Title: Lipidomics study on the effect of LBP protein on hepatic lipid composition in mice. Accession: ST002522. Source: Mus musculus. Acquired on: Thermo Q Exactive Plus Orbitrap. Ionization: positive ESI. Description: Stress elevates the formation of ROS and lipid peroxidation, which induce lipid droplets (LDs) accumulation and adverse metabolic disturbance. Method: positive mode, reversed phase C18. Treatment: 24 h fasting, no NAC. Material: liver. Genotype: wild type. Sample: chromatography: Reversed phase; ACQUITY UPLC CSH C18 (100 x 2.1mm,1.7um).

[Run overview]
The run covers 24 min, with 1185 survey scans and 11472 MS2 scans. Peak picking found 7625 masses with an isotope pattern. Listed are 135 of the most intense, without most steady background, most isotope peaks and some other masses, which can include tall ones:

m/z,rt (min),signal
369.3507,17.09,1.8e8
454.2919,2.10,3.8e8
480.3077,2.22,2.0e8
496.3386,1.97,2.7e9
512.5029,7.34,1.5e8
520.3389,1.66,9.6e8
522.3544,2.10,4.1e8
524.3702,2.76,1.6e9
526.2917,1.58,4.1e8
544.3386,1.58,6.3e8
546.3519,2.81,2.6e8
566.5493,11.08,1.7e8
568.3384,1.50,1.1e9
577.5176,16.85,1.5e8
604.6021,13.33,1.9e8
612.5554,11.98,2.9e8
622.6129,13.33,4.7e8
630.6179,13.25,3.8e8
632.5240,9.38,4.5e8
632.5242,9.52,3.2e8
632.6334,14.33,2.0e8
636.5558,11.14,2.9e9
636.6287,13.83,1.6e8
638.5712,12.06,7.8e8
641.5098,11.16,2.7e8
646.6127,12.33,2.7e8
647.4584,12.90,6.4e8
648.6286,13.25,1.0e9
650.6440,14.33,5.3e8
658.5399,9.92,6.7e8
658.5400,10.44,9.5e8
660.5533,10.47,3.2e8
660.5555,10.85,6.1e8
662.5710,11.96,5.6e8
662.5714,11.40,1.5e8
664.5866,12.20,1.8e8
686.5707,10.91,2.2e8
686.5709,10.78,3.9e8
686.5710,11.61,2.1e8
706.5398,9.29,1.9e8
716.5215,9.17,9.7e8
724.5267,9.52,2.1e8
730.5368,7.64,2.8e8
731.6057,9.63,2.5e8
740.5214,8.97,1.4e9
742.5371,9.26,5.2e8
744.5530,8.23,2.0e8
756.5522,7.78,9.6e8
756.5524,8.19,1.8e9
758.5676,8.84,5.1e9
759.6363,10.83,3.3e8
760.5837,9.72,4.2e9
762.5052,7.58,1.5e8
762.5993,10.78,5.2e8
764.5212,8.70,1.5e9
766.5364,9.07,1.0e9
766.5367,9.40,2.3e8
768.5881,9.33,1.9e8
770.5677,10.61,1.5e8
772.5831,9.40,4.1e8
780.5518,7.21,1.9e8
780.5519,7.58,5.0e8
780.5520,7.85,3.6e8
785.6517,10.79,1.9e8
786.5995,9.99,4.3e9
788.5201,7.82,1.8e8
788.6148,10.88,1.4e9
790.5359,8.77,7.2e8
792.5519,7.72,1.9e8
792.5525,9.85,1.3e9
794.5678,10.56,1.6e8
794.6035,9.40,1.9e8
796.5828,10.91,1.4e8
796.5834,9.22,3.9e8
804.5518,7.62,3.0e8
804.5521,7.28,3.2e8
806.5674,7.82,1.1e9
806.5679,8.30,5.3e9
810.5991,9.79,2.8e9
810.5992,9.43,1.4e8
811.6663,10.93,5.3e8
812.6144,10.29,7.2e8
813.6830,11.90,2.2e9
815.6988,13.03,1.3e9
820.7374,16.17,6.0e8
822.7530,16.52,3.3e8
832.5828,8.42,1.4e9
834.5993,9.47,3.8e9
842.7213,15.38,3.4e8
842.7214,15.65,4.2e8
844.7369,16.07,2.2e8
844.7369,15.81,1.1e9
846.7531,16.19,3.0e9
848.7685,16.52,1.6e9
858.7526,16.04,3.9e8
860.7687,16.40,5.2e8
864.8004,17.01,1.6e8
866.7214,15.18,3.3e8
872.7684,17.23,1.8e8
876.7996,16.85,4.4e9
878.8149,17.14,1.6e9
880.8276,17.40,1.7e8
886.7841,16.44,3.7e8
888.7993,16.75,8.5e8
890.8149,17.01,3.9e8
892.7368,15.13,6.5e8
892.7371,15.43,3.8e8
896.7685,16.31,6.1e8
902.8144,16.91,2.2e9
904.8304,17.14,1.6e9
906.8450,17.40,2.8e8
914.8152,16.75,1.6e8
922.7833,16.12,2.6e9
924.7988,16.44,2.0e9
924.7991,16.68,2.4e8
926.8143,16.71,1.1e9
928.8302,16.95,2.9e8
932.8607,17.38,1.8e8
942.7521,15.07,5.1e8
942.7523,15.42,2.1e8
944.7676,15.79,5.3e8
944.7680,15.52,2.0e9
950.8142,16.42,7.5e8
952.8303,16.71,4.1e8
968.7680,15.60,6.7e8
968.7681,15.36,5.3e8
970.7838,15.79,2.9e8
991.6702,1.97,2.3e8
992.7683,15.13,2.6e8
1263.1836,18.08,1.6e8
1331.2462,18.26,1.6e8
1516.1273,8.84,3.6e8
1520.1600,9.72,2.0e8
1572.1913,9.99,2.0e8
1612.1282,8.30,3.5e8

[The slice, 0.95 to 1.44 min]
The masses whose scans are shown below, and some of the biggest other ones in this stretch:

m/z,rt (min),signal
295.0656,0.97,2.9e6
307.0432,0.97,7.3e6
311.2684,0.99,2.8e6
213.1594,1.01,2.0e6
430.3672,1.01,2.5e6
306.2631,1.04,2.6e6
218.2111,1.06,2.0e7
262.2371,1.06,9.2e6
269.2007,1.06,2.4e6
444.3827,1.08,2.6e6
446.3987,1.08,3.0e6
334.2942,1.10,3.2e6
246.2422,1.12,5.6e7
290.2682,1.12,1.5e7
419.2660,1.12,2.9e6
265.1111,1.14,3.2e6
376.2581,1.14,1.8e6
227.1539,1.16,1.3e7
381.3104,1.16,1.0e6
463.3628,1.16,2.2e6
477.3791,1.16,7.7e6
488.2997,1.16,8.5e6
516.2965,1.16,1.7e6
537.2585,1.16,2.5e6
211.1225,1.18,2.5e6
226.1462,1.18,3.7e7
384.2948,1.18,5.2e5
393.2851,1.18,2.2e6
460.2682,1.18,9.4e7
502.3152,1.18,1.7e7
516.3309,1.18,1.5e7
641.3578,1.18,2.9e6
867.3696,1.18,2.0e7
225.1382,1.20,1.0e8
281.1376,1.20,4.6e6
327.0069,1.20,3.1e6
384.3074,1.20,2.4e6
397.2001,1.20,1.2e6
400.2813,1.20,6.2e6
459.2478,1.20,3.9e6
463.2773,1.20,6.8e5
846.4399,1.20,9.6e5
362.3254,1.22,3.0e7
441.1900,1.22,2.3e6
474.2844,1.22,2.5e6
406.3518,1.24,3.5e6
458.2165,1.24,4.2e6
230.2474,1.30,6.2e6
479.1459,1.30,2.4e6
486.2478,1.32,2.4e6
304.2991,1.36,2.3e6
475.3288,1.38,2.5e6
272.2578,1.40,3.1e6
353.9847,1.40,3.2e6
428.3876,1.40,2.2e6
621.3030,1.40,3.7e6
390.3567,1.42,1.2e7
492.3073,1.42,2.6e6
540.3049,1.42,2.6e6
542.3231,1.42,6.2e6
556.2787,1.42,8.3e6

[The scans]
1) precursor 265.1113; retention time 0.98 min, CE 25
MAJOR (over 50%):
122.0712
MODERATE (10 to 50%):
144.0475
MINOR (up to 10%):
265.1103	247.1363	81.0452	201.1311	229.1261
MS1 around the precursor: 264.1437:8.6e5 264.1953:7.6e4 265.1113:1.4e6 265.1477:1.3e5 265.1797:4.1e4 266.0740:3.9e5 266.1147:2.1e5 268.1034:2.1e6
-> Composition C12H17N4OS+; not identified further. Class: Diazines.
Fragment ions:
122.0712 C6H8N3+ (loss of C6H9NOS)
144.0475 C6H10NOS+ (loss of C6H7N3)
265.1103 C12H17N4OS+ (precursor)

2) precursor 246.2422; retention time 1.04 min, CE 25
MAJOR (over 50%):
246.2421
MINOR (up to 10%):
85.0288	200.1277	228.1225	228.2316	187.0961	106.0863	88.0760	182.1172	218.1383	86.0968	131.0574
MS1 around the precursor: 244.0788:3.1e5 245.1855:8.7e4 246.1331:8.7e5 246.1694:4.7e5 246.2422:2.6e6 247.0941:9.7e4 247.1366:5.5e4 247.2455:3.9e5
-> Best ion formula, uncertain: C14H32NO2+.

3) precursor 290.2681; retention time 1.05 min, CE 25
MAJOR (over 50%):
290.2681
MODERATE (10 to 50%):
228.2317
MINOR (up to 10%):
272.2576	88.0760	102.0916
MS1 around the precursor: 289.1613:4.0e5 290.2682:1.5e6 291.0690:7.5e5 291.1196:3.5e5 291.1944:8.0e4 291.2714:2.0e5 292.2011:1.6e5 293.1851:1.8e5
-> Ion C16H36NO3+, likely [M+H]+ of C16H35NO3; structure open.
Chance of each structure for C16H35NO3 [M+H]+:
0.23 N,N-bis(2-hydroxyethyl)dodecan-1-amine oxide, CCCCCCCCCCCC[N+]([O-])(CCO)CCO
0.21 2-[decyl-[2-(2-hydroxyethoxy)ethyl]amino]ethanol, CCCCCCCCCCN(CCO)CCOCCO
0.05 1-[bis(2-hydroxyethyl)amino]dodecan-2-ol, CCCCCCCCCCC(O)CN(CCO)CCO
0.51 other
Fragment ions:
88.0760 C4H10NO+
228.2317 C14H30NO+ (loss of C2H6O2)
290.2681 C16H36NO3+ (precursor)

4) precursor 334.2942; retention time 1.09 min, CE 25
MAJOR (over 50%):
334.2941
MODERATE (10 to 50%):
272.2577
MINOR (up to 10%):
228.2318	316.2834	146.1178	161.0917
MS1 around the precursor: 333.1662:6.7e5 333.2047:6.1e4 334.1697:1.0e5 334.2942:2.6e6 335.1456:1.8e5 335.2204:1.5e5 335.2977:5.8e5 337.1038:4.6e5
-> Composition C18H40NO4+; not identified further.
Fragment ions:
146.1178 C7H16NO2+ (loss of C11H24O2)
228.2318 C14H30NO+ (loss of C4H10O3)
272.2577 C16H34NO2+ (loss of C2H6O2)
334.2941 C18H40NO4+ (precursor)

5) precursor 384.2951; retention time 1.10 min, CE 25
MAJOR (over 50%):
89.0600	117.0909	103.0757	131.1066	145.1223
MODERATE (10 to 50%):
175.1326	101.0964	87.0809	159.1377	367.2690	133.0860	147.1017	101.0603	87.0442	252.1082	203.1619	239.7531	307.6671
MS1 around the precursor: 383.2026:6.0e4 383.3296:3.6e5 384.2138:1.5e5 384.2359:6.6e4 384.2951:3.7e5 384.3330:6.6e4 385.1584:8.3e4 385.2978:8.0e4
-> Ion C18H42NO7+, likely [M+NH4]+ of C18H38O7; structure open.
Chance of each structure for C18H38O7 [M+NH4]+:
0.11 CCCOCCOCCOCCOCCOCCOCCOCCC
0.89 other
Fragment ions:
87.0442 C4H7O2+
87.0809 C5H11O+
89.0600 C4H9O2+
101.0603 C5H9O2+
101.0964 C6H13O+
103.0757 C5H11O2+
117.0909 C6H13O2+
131.1066 C7H15O2+
133.0860 C6H13O3+
145.1223 C8H17O2+
147.1017 C7H15O3+
159.1377 C9H19O2+
175.1326 C9H19O3+
367.2690 C18H39O7+ (loss of NH3)

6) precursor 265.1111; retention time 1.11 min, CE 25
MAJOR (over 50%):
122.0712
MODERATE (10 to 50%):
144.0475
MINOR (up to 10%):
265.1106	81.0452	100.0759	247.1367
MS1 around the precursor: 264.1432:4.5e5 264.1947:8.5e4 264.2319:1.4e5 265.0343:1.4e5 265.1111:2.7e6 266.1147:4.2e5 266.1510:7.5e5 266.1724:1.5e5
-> Composition C12H17N4OS+; not identified further. Class: Diazines.
Fragment ions:
122.0712 C6H8N3+ (loss of C6H9NOS)
144.0475 C6H10NOS+ (loss of C6H7N3)
265.1106 C12H17N4OS+ (precursor)

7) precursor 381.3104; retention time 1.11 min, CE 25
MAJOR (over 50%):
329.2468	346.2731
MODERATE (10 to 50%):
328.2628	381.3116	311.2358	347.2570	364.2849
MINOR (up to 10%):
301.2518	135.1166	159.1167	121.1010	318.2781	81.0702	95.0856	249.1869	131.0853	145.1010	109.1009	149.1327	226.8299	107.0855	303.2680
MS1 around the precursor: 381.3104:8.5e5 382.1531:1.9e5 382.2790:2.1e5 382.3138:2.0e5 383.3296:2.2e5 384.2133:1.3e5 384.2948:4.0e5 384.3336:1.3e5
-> Best ion formula, uncertain: C22H41N2O3+. This spectrum alone may not be enough to confirm it.

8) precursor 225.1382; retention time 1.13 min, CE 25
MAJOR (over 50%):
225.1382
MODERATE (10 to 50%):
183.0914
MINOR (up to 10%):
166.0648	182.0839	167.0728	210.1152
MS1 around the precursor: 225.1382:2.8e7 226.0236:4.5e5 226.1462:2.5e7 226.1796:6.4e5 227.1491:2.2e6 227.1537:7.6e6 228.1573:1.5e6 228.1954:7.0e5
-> Ion C15H17N2+, likely [M+H]+ of C15H16N2; structure open.
Fragment ions:
166.0648 C12H8N+ (loss of C3H9N)
183.0914 C12H11N2+ (loss of C3H6)
225.1382 C15H17N2+ (precursor)

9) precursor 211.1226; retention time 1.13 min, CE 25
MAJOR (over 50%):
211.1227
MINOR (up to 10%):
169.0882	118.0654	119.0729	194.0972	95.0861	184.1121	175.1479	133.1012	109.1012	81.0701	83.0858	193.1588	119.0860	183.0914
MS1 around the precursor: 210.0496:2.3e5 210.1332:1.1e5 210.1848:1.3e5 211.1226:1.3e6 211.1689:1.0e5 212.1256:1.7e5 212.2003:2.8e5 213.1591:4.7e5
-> Composition C14H15N2+; not identified further.
Fragment ions:
81.0701 C6H9+ (loss of C8H6N2)
83.0858 C6H11+ (loss of C8H4N2)
95.0861 C7H11+ (loss of C7H4N2)
118.0654 C8H8N+ (loss of C6H7N)
119.0729 C8H9N+•
119.0860 C9H11+ (loss of C5H4N2)
133.1012 C10H13+ (loss of C4H2N2)
169.0882 C12H11N+•
183.0914 C12H11N2+ (loss of C2H4)
184.1121 C13H14N+ (loss of HCN)
194.0972 C14H12N+ (loss of NH3)
211.1227 C14H15N2+ (precursor)

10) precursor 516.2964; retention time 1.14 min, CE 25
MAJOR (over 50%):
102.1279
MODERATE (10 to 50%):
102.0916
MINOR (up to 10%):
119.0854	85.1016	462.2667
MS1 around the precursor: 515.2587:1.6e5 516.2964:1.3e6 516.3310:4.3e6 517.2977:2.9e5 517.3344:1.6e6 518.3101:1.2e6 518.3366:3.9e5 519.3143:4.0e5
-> Ion C26H46NO7S+, likely [M+H]+ of C26H45NO7S; structure open. Class: Steroids and steroid derivatives. A better scan would help confirm this. The spectrum may be mixed.
Fragment ions:
102.0916 C5H12NO+
102.1279 C6H16N+
119.0854 C9H11+

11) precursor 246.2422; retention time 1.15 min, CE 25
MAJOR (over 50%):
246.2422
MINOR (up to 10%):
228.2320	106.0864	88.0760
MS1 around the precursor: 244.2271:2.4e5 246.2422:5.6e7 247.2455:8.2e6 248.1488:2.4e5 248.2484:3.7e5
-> Composition C14H32NO2+; not identified further.
Fragment ions:
228.2320 C14H30NO+ (loss of H2O)
246.2422 C14H32NO2+ (precursor)

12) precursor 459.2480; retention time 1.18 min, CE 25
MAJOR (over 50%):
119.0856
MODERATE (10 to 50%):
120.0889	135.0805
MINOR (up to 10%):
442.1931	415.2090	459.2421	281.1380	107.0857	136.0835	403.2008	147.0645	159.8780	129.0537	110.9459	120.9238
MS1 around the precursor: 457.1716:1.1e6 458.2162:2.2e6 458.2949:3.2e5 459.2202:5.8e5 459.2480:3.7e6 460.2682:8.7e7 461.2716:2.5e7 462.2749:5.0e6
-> Candidate ion formulas, none certain: C25H35N2O6+ 0.50. The first would be C25H34N2O6 as [M+H]+. Under C25H35N2O6+: assigned product ions: 135.0805 C9H11O+, 119.0856 C9H11+.

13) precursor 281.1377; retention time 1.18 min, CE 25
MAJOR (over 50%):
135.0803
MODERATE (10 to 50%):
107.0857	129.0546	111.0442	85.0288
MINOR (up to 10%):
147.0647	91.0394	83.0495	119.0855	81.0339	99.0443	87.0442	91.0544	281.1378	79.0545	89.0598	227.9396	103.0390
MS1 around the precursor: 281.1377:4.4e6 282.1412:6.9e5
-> Composition C15H21O5+; not identified further.
Chance of each structure for C15H22O6 [M+H-H2O]+:
0.10 Cc1ccc(C2OC(CO)C(O)C(C(O)CO)O2)cc1C
0.05 Cc1ccc(C2OCC(O)C(C(O)C(O)CO)O2)cc1C
0.85 other
Fragment ions:
81.0339 C5H5O+
83.0495 C5H7O+ (loss of C10H14O4)
85.0288 C4H5O2+ (loss of C11H16O3)
91.0394 C3H7O3+ (loss of C12H14O2)
107.0857 C8H11+ (loss of C7H10O5)
111.0442 C6H7O2+ (loss of C9H14O3)
119.0855 C9H11+ (loss of C6H10O5)
129.0546 C6H9O3+ (loss of C9H12O2)
135.0803 C9H11O+ (loss of C6H10O4)
147.0647 C6H11O4+ (loss of C9H10O)
281.1378 C15H21O5+ (precursor)

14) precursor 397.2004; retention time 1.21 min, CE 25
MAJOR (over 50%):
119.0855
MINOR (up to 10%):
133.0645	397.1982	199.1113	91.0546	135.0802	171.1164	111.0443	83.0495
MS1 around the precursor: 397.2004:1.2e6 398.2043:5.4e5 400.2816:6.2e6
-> Composition C24H29O5+; not identified further.
Fragment ions:
119.0855 C9H11+
397.1982 C24H29O5+ (precursor)

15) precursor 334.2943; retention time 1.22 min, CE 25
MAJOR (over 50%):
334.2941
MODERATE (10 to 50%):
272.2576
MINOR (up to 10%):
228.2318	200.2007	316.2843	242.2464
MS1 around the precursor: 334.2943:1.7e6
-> Composition C18H40NO4+; not identified further. A better scan would help confirm this.

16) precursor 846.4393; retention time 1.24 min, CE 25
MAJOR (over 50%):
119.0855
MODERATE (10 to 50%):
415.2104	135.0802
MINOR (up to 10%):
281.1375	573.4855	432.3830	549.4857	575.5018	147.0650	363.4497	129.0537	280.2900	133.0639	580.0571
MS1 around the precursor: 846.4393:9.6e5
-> Ion C48H64NO12+, likely [2M+NH4]+ of C24H30O6; structure open. This ion alone may not settle the call.
Fragment ions:
119.0855 C9H11+
135.0802 C9H11O+
432.3830 C28H50NO2+

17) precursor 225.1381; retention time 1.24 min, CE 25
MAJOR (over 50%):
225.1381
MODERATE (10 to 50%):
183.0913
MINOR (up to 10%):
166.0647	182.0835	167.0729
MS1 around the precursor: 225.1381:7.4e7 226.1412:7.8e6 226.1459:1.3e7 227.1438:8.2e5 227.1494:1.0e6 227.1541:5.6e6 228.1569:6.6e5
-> Ion C15H17N2+, likely [M+H]+ of C15H16N2; structure open.
Fragment ions:
166.0647 C12H8N+ (loss of C3H9N)
182.0835 C12H10N2+•
183.0913 C12H11N2+ (loss of C3H6)
225.1381 C15H17N2+ (precursor)

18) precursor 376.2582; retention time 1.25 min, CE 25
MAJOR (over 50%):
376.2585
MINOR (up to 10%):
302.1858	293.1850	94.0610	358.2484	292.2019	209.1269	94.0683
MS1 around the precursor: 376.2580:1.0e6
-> Likely CC(C)(C)C(=O)Nc1cc(NC(=O)C(C)(C)C)cc(NC(=O)C(C)(C)C)c1 (C21H33N3O3, [M+H]+).
Chance of each structure for C21H33N3O3 [M+H]+:
0.74 CC(C)(C)C(=O)Nc1cc(NC(=O)C(C)(C)C)cc(NC(=O)C(C)(C)C)c1
0.26 other
Fragment ions:
292.2019 C16H26N3O2+ (*Nc1cc(NC(=O)C(C)(C)C)cc(NC(=O)C(C)(C)C)c1)
302.1858 C17H24N3O2+ (loss of C4H10O)
358.2484 C21H32N3O2+ (loss of H2O)
376.2585 C21H34N3O3+ (precursor)

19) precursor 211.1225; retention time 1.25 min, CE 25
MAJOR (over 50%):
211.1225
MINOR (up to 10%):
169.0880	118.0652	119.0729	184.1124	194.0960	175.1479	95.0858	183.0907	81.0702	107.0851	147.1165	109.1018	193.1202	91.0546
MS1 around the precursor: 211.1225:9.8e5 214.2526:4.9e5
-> Ion C14H15N2+, likely [M+H]+ of C14H14N2; structure open.
Chance of each structure for C14H14N2 [M+H]+:
0.15 4-[(E)-2-(4-aminophenyl)ethenyl]aniline, Nc1ccc(C=Cc2ccc(N)cc2)cc1
0.05 4-(ethylideneamino)-N-phenylaniline, CC=Nc1ccc(Nc2ccccc2)cc1
0.80 other
Fragment ions:
81.0702 C6H9+ (loss of C8H6N2)
91.0546 C7H7+ (loss of C7H8N2)
95.0858 C7H11+ (loss of C7H4N2)
107.0851 C8H11+ (loss of C6H4N2)
118.0652 C8H8N+ (loss of C6H7N)
119.0729 C8H9N+•
169.0880 C12H11N+•
184.1124 C13H14N+ (loss of HCN)
194.0960 C14H12N+ (loss of NH3)
211.1225 C14H15N2+ (precursor)

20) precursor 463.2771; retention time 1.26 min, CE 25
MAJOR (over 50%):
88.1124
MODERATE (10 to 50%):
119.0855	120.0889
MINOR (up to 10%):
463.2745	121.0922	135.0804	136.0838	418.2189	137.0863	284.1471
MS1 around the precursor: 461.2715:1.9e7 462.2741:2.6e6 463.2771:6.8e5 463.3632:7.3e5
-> Low-mass fragments fit 119.0855 C9H11+, 88.1124 C5H14N+. The spectrum may be mixed.

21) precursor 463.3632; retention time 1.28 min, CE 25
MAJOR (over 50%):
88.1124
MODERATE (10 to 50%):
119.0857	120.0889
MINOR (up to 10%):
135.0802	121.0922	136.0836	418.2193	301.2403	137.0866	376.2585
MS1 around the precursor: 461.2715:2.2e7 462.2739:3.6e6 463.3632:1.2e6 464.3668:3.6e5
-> Candidate ion formulas, none certain: C26H47N4O3+ 0.75. The first would be C26H46N4O3 as [M+H]+. Under C26H47N4O3+: peaks explained: 135.0802 C9H11O+, 119.0857 C9H11+, 88.1124 C5H14N+.

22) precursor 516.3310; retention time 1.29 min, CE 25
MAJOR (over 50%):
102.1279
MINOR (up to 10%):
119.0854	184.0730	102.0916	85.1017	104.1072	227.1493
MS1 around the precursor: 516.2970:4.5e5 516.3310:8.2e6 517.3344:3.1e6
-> Candidate ion formulas, none certain: C30H46NO6+ 0.89. Under C30H46NO6+: assigned product ions: 119.0854 C9H11+, 102.1279 C6H16N+.

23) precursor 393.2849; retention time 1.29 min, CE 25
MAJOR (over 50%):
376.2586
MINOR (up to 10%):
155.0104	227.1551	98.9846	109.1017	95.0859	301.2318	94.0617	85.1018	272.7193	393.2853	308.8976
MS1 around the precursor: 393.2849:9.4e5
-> Comes out with scan 18, and together they fit one molecule, C21H33N3O3, as [M+H]+ there and [M+NH4]+ here. That would make the ion C21H37N4O3+.
Fragment ions:
376.2586 C21H34N3O3+ (loss of NH3)
393.2853 C21H37N4O3+ (precursor)

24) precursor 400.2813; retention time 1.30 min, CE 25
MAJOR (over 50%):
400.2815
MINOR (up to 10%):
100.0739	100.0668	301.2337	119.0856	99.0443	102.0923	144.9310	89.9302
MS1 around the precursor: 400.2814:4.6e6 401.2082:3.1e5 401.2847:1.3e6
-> Composition C20H43KNO4+; not identified further. This ion alone may not settle the call.

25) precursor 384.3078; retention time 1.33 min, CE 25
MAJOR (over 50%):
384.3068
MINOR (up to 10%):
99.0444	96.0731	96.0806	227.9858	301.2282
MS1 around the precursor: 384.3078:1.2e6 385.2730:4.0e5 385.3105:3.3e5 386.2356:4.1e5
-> Elutes with scan 24, and the two masses fit one molecule, C20H43NO4, as [M+K]+ there and [M+Na]+ here. Without that clue: Low-mass fragments fit 99.0444 C5H7O2+, 96.0806 C6H10N+.

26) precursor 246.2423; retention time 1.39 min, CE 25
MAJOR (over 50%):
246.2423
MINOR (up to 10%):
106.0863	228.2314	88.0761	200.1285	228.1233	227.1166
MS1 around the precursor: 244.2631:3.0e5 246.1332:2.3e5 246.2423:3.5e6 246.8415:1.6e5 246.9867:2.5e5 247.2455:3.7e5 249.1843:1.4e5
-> Best ion formula, uncertain: C14H32NO2+. A better scan would help confirm this.

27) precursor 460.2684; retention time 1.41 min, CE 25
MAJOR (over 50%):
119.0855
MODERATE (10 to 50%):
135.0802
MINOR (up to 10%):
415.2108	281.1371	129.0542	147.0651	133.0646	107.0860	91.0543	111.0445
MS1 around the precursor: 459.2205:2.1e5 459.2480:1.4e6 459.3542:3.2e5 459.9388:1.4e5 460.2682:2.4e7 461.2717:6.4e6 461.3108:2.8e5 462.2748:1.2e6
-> Candidate ion formulas, none certain: C26H38NO6+ 0.88. Under C26H38NO6+: assigned product ions: 415.2108 C24H31O6+, 135.0802 C9H11O+, 119.0855 C9H11+.

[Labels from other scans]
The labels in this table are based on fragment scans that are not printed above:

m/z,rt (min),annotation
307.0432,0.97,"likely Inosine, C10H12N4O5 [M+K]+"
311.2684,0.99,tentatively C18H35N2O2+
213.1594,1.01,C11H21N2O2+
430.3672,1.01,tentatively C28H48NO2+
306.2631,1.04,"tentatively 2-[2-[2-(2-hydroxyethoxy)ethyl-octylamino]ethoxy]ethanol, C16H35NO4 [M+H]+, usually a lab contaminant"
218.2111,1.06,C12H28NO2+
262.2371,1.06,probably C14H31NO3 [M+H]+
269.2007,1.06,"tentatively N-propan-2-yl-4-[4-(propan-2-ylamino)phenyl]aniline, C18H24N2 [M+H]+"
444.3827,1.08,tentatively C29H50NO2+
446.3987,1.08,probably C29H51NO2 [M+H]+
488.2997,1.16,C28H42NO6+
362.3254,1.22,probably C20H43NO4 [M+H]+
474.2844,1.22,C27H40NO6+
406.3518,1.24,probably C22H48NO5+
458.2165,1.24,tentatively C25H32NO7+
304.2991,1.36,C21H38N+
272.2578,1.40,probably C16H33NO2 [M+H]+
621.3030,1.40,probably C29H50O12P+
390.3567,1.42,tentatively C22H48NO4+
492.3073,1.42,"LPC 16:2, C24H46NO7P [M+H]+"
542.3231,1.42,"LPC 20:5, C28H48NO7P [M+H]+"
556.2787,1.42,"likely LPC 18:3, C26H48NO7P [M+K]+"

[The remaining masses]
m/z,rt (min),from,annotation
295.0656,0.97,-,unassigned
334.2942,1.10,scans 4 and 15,C18H40NO4+
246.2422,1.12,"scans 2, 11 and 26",tentatively C14H32NO2+
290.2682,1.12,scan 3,probably C16H35NO3 [M+H]+
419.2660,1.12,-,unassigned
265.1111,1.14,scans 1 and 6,C12H17N4OS+
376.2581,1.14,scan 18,"likely CC(C)(C)C(=O)Nc1cc(NC(=O)C(C)(C)C)cc(NC(=O)C(C)(C)C)c1, C21H33N3O3 [M+H]+, usually a lab contaminant"
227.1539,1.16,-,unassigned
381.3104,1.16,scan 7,tentatively C22H41N2O3+
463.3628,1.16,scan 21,unassigned
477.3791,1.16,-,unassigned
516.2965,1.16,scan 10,probably C26H45NO7S [M+H]+ (the spectrum may be mixed)
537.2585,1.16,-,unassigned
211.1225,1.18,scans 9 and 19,probably C14H14N2 [M+H]+
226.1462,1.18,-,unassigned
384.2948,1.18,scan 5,probably C18H38O7 [M+NH4]+
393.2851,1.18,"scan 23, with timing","probably [M+NH4]+ of the molecule that gives 376.2581 (C21H33N3O3), usually a lab contaminant"
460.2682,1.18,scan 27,unassigned
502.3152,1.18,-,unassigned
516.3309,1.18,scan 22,unassigned
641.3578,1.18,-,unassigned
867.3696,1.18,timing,probably [2M+K]+ of the molecule that gives 846.4399 (C24H30O6)
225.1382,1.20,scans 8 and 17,probably C15H16N2 [M+H]+
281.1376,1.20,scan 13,C15H21O5+
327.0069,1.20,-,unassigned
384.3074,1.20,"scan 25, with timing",probably [M+Na]+ of the molecule that gives 362.3254 (C20H43NO4)
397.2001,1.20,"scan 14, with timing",probably [M+H-H2O]+ of the molecule that gives 846.4399 (C24H30O6)
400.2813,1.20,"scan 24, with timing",probably [M+K]+ of the molecule that gives 362.3254 (C20H43NO4)
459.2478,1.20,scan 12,unassigned
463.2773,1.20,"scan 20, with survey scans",probably an isotope peak of 460.2682
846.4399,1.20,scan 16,probably C24H30O6 [2M+NH4]+
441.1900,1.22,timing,probably [M+H]+ of the molecule that gives 458.2165 (tentatively C25H28O7)
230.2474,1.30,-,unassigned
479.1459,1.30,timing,probably [M+K]+ of the molecule that gives 458.2165 (tentatively C25H28O7)
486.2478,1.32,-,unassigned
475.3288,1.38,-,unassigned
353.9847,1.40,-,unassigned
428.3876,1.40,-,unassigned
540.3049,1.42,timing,probably [M+Na]+ of the molecule that gives 556.2787 (likely LPC 18:3)

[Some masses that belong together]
- At 1.14 min, 2 masses probably come from one molecule, likely CC(C)(C)C(=O)Nc1cc(NC(=O)C(C)(C)C)cc(NC(=O)C(C)(C)C)c1 (C21H33N3O3), usually a lab contaminant: 376.2581 [M+H]+ and 393.2851 [M+NH4]+.
- At 1.20 min, 3 masses probably come from one molecule, C24H30O6: 846.4399 [2M+NH4]+, 397.2001 [M+H-H2O]+ and 867.3696 [2M+K]+.
- At 1.22 min, 3 masses probably come from one molecule, C20H43NO4: 362.3254 [M+H]+, 384.3074 [M+Na]+ and 400.2813 [M+K]+.
- At 1.24 min, 3 masses probably come from one molecule, C25H28O7: 458.2165 [M+NH4]+, 441.1900 [M+H]+ and 479.1459 [M+K]+.
- At 1.42 min, 2 masses probably come from one molecule, likely LPC 18:3 (C26H48NO7P): 556.2787 [M+K]+ and 540.3049 [M+Na]+.